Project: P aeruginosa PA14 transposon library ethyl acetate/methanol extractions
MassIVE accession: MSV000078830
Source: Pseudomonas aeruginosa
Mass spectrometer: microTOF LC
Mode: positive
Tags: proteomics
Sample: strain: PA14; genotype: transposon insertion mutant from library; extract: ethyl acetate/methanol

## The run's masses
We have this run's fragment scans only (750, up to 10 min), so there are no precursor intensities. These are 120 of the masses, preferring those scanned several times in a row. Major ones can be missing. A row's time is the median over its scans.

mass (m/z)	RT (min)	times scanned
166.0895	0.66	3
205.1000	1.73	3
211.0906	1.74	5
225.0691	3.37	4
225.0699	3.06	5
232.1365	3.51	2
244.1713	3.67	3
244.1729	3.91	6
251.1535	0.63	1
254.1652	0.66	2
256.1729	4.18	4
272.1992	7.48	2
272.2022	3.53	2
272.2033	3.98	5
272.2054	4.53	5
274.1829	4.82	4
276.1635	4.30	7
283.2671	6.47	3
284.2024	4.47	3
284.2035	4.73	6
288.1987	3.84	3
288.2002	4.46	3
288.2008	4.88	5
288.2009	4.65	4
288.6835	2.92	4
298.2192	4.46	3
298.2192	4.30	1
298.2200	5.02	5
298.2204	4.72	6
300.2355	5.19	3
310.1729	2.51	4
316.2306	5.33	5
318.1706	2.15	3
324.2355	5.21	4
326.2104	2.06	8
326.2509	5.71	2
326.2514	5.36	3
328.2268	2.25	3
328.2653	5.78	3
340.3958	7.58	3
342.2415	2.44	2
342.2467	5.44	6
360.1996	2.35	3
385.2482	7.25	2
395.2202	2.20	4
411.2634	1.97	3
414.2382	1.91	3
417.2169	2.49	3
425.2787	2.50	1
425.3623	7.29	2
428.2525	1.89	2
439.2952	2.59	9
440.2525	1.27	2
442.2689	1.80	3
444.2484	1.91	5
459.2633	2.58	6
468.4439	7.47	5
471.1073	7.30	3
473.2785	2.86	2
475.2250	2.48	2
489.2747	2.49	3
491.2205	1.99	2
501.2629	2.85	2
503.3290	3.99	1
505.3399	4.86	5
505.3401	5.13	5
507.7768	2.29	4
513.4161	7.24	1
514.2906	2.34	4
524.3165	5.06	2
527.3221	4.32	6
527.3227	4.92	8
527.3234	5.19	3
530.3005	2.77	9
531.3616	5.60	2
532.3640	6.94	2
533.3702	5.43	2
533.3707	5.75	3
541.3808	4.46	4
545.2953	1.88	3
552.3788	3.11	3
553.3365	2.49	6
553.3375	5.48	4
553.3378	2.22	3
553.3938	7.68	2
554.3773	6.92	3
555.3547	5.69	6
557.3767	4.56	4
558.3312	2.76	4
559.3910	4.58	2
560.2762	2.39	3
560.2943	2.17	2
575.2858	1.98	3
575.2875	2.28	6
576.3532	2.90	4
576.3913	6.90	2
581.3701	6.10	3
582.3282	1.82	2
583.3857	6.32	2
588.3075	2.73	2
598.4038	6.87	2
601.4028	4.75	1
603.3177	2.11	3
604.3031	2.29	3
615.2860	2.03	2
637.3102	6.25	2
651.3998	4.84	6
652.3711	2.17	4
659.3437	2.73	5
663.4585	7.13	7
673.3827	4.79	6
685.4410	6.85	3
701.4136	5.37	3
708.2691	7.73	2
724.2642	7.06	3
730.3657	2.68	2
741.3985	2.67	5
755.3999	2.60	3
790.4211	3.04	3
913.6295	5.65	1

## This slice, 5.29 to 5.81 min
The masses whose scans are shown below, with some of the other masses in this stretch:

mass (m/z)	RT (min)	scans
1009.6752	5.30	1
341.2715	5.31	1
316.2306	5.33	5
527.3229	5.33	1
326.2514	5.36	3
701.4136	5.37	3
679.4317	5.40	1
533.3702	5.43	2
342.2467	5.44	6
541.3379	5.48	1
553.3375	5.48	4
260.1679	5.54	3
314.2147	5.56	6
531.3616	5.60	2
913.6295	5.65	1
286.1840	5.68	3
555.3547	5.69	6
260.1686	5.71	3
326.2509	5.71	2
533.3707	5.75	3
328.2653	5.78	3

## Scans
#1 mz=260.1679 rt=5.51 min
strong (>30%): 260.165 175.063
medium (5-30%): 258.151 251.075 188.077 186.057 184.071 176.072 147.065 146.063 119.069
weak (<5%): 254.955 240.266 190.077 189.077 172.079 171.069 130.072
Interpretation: [M+H]+ of C16H21NO2; best candidate, uncertain: 2-heptyl-3-hydroxy-4(1H)-Quinolone, CCCCCCCc1nc2ccccc2c(O)c1O. Estimated probability 0.67.
Chance of each structure for C16H21NO2 [M+H]+:
  2-heptyl-3-hydroxy-4(1H)-Quinolone, CCCCCCCc1nc2ccccc2c(O)c1O 67%
  none of these 33%
Peak assignments:
  176.072 = C10H10NO2+ (loss of C6H12)
  260.165 = C16H22NO2+ precursor

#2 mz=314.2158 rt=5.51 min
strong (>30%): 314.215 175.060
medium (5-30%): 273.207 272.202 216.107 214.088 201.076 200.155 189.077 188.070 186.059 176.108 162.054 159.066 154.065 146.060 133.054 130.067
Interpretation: Best ion formula, uncertain: C20H28NO2+. This scan alone may not settle the call.

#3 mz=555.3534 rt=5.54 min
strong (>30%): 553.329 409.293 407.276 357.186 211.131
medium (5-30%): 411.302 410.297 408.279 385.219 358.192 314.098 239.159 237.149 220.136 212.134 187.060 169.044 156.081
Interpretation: Likely formula C28H52O9 ([M+Na]+, ion C28H52NaO9+). Estimated probability 0.98.
Chance of each structure for C28H52O9 [M+Na]+:
  CCCCCCCCCC(CC(=O)O)OC(=O)CC(CCCCCCC)OC1OC(C)C(O)C(O)C1O 44%
  CCCCCCCCCC(CC(=O)OC(CCCCCCC)CC(=O)O)OC1OC(C)C(O)C(O)C1O 11%
  none of these 45%
Peak assignments:
  239.159 = C12H24NaO3+
  357.186 = C16H30NaO7+
  407.276 = C22H40NaO5+
  409.293 = C22H42NaO5+

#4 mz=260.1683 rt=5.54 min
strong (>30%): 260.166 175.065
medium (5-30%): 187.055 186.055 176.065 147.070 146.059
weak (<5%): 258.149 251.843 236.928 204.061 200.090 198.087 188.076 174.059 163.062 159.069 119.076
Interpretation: Likely calcium adduct ion: CaC15H26N+. This scan alone may not settle the call. Estimated probability 0.67.

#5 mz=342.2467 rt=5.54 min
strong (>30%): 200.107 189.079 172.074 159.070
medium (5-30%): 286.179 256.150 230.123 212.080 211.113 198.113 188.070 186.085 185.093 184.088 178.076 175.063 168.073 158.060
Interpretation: Best ion formula, uncertain: C22H32NO2+. This scan alone may not settle the call. Estimated probability 0.86.
Peak assignments:
  158.060 = C10H8NO+
  172.074 = C11H10NO+
  188.070 = C11H10NO2+
  200.107 = C13H14NO+
  211.113 = C15H15O+
  286.179 = C18H24NO2+ (loss of C4H8)

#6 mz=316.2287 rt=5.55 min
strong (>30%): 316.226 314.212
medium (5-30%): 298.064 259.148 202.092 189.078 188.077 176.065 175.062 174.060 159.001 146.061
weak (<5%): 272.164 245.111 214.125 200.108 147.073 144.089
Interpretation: Likely calcium adduct ion: CaC17H35NNa+. Estimated probability 0.68.

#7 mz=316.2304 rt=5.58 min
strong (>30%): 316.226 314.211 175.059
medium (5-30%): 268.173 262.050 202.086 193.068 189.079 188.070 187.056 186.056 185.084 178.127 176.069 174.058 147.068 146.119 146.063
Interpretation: Best ion formula, uncertain: C20H30NO2+.

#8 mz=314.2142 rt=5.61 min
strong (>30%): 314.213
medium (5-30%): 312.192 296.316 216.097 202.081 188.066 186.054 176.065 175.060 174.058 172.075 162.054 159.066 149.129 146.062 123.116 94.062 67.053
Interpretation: Reads as metal adduct ion. Estimated probability 0.77.

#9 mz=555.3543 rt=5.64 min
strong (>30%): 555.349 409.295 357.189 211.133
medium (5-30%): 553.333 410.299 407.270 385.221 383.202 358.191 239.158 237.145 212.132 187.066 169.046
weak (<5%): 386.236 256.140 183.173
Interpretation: [M+Na]+ of C28H52O9; a weak lead is CCCCCCCCCC(CC(=O)O)OC(=O)CC(CCCCCCC)OC1OC(C)C(O)C(O)C1O or something close to it. This scan alone may not settle the call. Estimated probability 0.51.
Chance of each structure for C28H52O9 [M+Na]+:
  CCCCCCCCCC(CC(=O)O)OC(=O)CC(CCCCCCC)OC1OC(C)C(O)C(O)C1O 34%
  CCCCCCCCCC(CC(=O)OC(CCCCCCC)CC(=O)O)OC1OC(C)C(O)C(O)C1O 11%
  none of these 55%
Peak assignments:
  169.046 = C6H10NaO4+
  183.173 = C12H23O+
  211.133 = C12H19O3+
  237.145 = C12H22NaO3+
  383.202 = C18H32NaO7+
  555.349 = C28H52NaO9+ precursor

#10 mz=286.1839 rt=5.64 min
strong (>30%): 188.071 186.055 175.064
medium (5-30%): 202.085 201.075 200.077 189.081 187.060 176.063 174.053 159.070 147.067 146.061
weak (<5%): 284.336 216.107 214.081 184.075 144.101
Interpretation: Likely calcium adduct ion: CaC17H28N+. Estimated probability 0.81.

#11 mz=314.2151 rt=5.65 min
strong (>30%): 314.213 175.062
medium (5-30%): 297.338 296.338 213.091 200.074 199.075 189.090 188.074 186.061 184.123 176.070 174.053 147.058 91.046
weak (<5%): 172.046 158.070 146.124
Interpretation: Likely formula C20H27NO2 ([M+H]+, ion C20H28NO2+). This scan alone may not settle the call. Estimated probability 0.71.
Chance of each structure for C20H27NO2 [M+H]+:
  1-methoxy-3-methyl-2-[(E)-non-2-enyl]quinolin-4-one, CCCCCCC=CCc1c(C)c(=O)c2ccccc2n1OC 24%
  1-hydroxy-2-[(Z)-undec-4-enyl]quinolin-4-one, CCCCCCC=CCCCc1cc(=O)c2ccccc2n1O 13%
  2-((Z)-undec-4'-enyl)-4-hydroxyquinoline N-oxide, CCCCCCC=CCCCc1cc(O)c2ccccc2[n+]1[O-] 4%
  none of these 59%
Peak assignments:
  174.053 = C10H8NO2+
  176.070 = C10H10NO2+
  189.090 = C12H13O2+
  199.075 = C13H11O2+
  213.091 = C14H13O2+

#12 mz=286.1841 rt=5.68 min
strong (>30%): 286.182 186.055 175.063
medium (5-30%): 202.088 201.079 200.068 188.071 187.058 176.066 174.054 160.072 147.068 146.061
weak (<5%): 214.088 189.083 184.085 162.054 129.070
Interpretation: Likely calcium adduct ion: CaC15H29NNa+. Estimated probability 0.79.

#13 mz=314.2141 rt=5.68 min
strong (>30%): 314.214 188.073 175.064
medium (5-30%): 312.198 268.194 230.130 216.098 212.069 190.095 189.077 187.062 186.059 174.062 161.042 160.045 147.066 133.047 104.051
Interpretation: Composition C20H28NO2+; not identified further. This scan alone may not settle the call.

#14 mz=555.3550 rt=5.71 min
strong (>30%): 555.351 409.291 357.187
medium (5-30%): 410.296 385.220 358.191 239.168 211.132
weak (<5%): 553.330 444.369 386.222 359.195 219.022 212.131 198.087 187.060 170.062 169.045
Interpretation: [M+Na]+ of C28H52O9; a weak lead is CCCCCCCCCC(CC(=O)O)OC(=O)CC(CCCCCCC)OC1OC(C)C(O)C(O)C1O or something close to it. Estimated probability 0.51. Likely class: Fatty Acyls.
Chance of each structure for C28H52O9 [M+Na]+:
  CCCCCCCCCC(CC(=O)O)OC(=O)CC(CCCCCCC)OC1OC(C)C(O)C(O)C1O 41%
  CCCCCCCCCC(CC(=O)OC(CCCCCCC)CC(=O)O)OC1OC(C)C(O)C(O)C1O 14%
  none of these 45%
Peak assignments:
  187.060 = C8H11O5+
  409.291 = C22H42NaO5+
  555.351 = C28H52NaO9+ precursor

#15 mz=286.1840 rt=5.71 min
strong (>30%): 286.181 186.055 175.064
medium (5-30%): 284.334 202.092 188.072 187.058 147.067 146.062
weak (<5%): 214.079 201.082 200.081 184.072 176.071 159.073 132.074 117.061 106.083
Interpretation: Likely calcium adduct ion: CaC17H28N+. Estimated probability 0.81.

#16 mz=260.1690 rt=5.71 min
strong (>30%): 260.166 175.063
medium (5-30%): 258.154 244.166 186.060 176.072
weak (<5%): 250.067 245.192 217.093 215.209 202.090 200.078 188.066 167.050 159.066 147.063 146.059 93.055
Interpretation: Likely calcium adduct ion: CaC15H26N+. This scan alone may not settle the call. Estimated probability 0.69.

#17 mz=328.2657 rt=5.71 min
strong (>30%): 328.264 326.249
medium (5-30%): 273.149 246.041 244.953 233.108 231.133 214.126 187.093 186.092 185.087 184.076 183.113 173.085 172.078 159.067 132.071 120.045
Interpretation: Best ion formula, uncertain: C22H34NO+. This scan alone may not settle the call.

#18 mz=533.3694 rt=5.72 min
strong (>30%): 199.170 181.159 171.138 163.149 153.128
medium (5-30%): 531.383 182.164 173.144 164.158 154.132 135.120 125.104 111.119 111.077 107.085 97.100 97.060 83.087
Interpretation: Comes out with scan 9, and together they fit one molecule, C28H52O9, as [M+Na]+ there and [M+H]+ here. That would make the ion C28H53O9+.
Peak assignments:
  83.087 = C6H11+
  97.100 = C7H13+
  107.085 = C8H11+
  153.128 = C10H17O+
  163.149 = C12H19+
  171.138 = C10H19O2+
  181.159 = C12H21O+
  199.170 = C12H23O2+

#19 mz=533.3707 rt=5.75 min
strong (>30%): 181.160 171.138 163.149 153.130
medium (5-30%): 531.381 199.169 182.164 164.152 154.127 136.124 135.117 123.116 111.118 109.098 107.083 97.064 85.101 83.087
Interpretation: Appears at about the same time as scan 9, and the two masses fit one molecule, C28H52O9, as [M+Na]+ there and [M+H]+ here. From this scan alone: [M+H]+ of C28H52O9; a weak lead is CCCCCCCCCC(CC(=O)OC(CCCCCCC)CC(=O)O)OC1OC(C)C(O)C(O)C1O or something close to it. Estimated probability 0.52. Likely class: Fatty Acyls.
Chance of each structure for C28H52O9 [M+H]+:
  CCCCCCCCCC(CC(=O)OC(CCCCCCC)CC(=O)O)OC1OC(C)C(O)C(O)C1O 26%
  CCCCCCCCCC(CC(=O)O)OC(=O)CC(CCCCCCC)OC1OC(C)C(O)C(O)C1O 18%
  none of these 56%
Peak assignments:
  83.087 = C6H11+
  85.101 = C6H13+
  97.064 = C6H9O+
  111.118 = C8H15+
  123.116 = C9H15+
  135.117 = C10H15+
  163.149 = C12H19+
  171.138 = C10H19O2+
  181.160 = C12H21O+
  199.169 = C12H23O2+

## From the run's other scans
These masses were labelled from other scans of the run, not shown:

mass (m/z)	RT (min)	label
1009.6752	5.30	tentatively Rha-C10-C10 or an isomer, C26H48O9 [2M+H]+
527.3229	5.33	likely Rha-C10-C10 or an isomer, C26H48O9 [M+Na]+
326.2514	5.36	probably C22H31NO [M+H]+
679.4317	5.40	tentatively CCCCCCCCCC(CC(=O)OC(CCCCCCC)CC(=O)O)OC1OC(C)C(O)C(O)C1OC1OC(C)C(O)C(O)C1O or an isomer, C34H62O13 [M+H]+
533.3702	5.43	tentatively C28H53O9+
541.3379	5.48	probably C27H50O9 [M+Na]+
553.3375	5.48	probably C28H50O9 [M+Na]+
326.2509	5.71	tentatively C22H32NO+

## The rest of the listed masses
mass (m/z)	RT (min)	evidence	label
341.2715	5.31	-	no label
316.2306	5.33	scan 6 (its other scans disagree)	probably a calcium adduct ion
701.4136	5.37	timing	probably [M+Na]+ of the molecule that gives 679.4317 (C34H62O13)
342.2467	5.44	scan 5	tentatively C22H32NO2+
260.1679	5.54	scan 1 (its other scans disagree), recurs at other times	tentatively 2-heptyl-3-hydroxy-4(1H)-Quinolone, C16H21NO2 [M+H]+ (perhaps background, or a peak's tail)
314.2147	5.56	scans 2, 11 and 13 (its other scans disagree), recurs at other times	probably C20H27NO2 [M+H]+ (perhaps background, or a peak's tail)
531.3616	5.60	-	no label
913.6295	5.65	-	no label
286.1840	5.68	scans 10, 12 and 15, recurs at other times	probably a calcium adduct ion (perhaps background, or a peak's tail)
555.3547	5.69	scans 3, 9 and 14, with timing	tentatively CCCCCCCCCC(CC(=O)O)OC(=O)CC(CCCCCCC)OC1OC(C)C(O)C(O)C1O or an isomer, C28H52O9 [M+Na]+, though it may just be [M+Na]+ of the molecule that gives 533.3707 (C28H52O9)
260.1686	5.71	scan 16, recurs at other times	probably a calcium adduct ion (perhaps background, or a peak's tail)
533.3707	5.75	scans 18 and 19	tentatively CCCCCCCCCC(CC(=O)OC(CCCCCCC)CC(=O)O)OC1OC(C)C(O)C(O)C1O or an isomer, C28H52O9 [M+H]+
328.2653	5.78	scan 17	tentatively C22H34NO+

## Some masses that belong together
- At 5.40 min, 2 masses probably come from one molecule, tentatively CCCCCCCCCC(CC(=O)OC(CCCCCCC)CC(=O)O)OC1OC(C)C(O)C(O)C1OC1OC(C)C(O)C(O)C1O or an isomer (C34H62O13): 679.4317 [M+H]+ and 701.4136 [M+Na]+.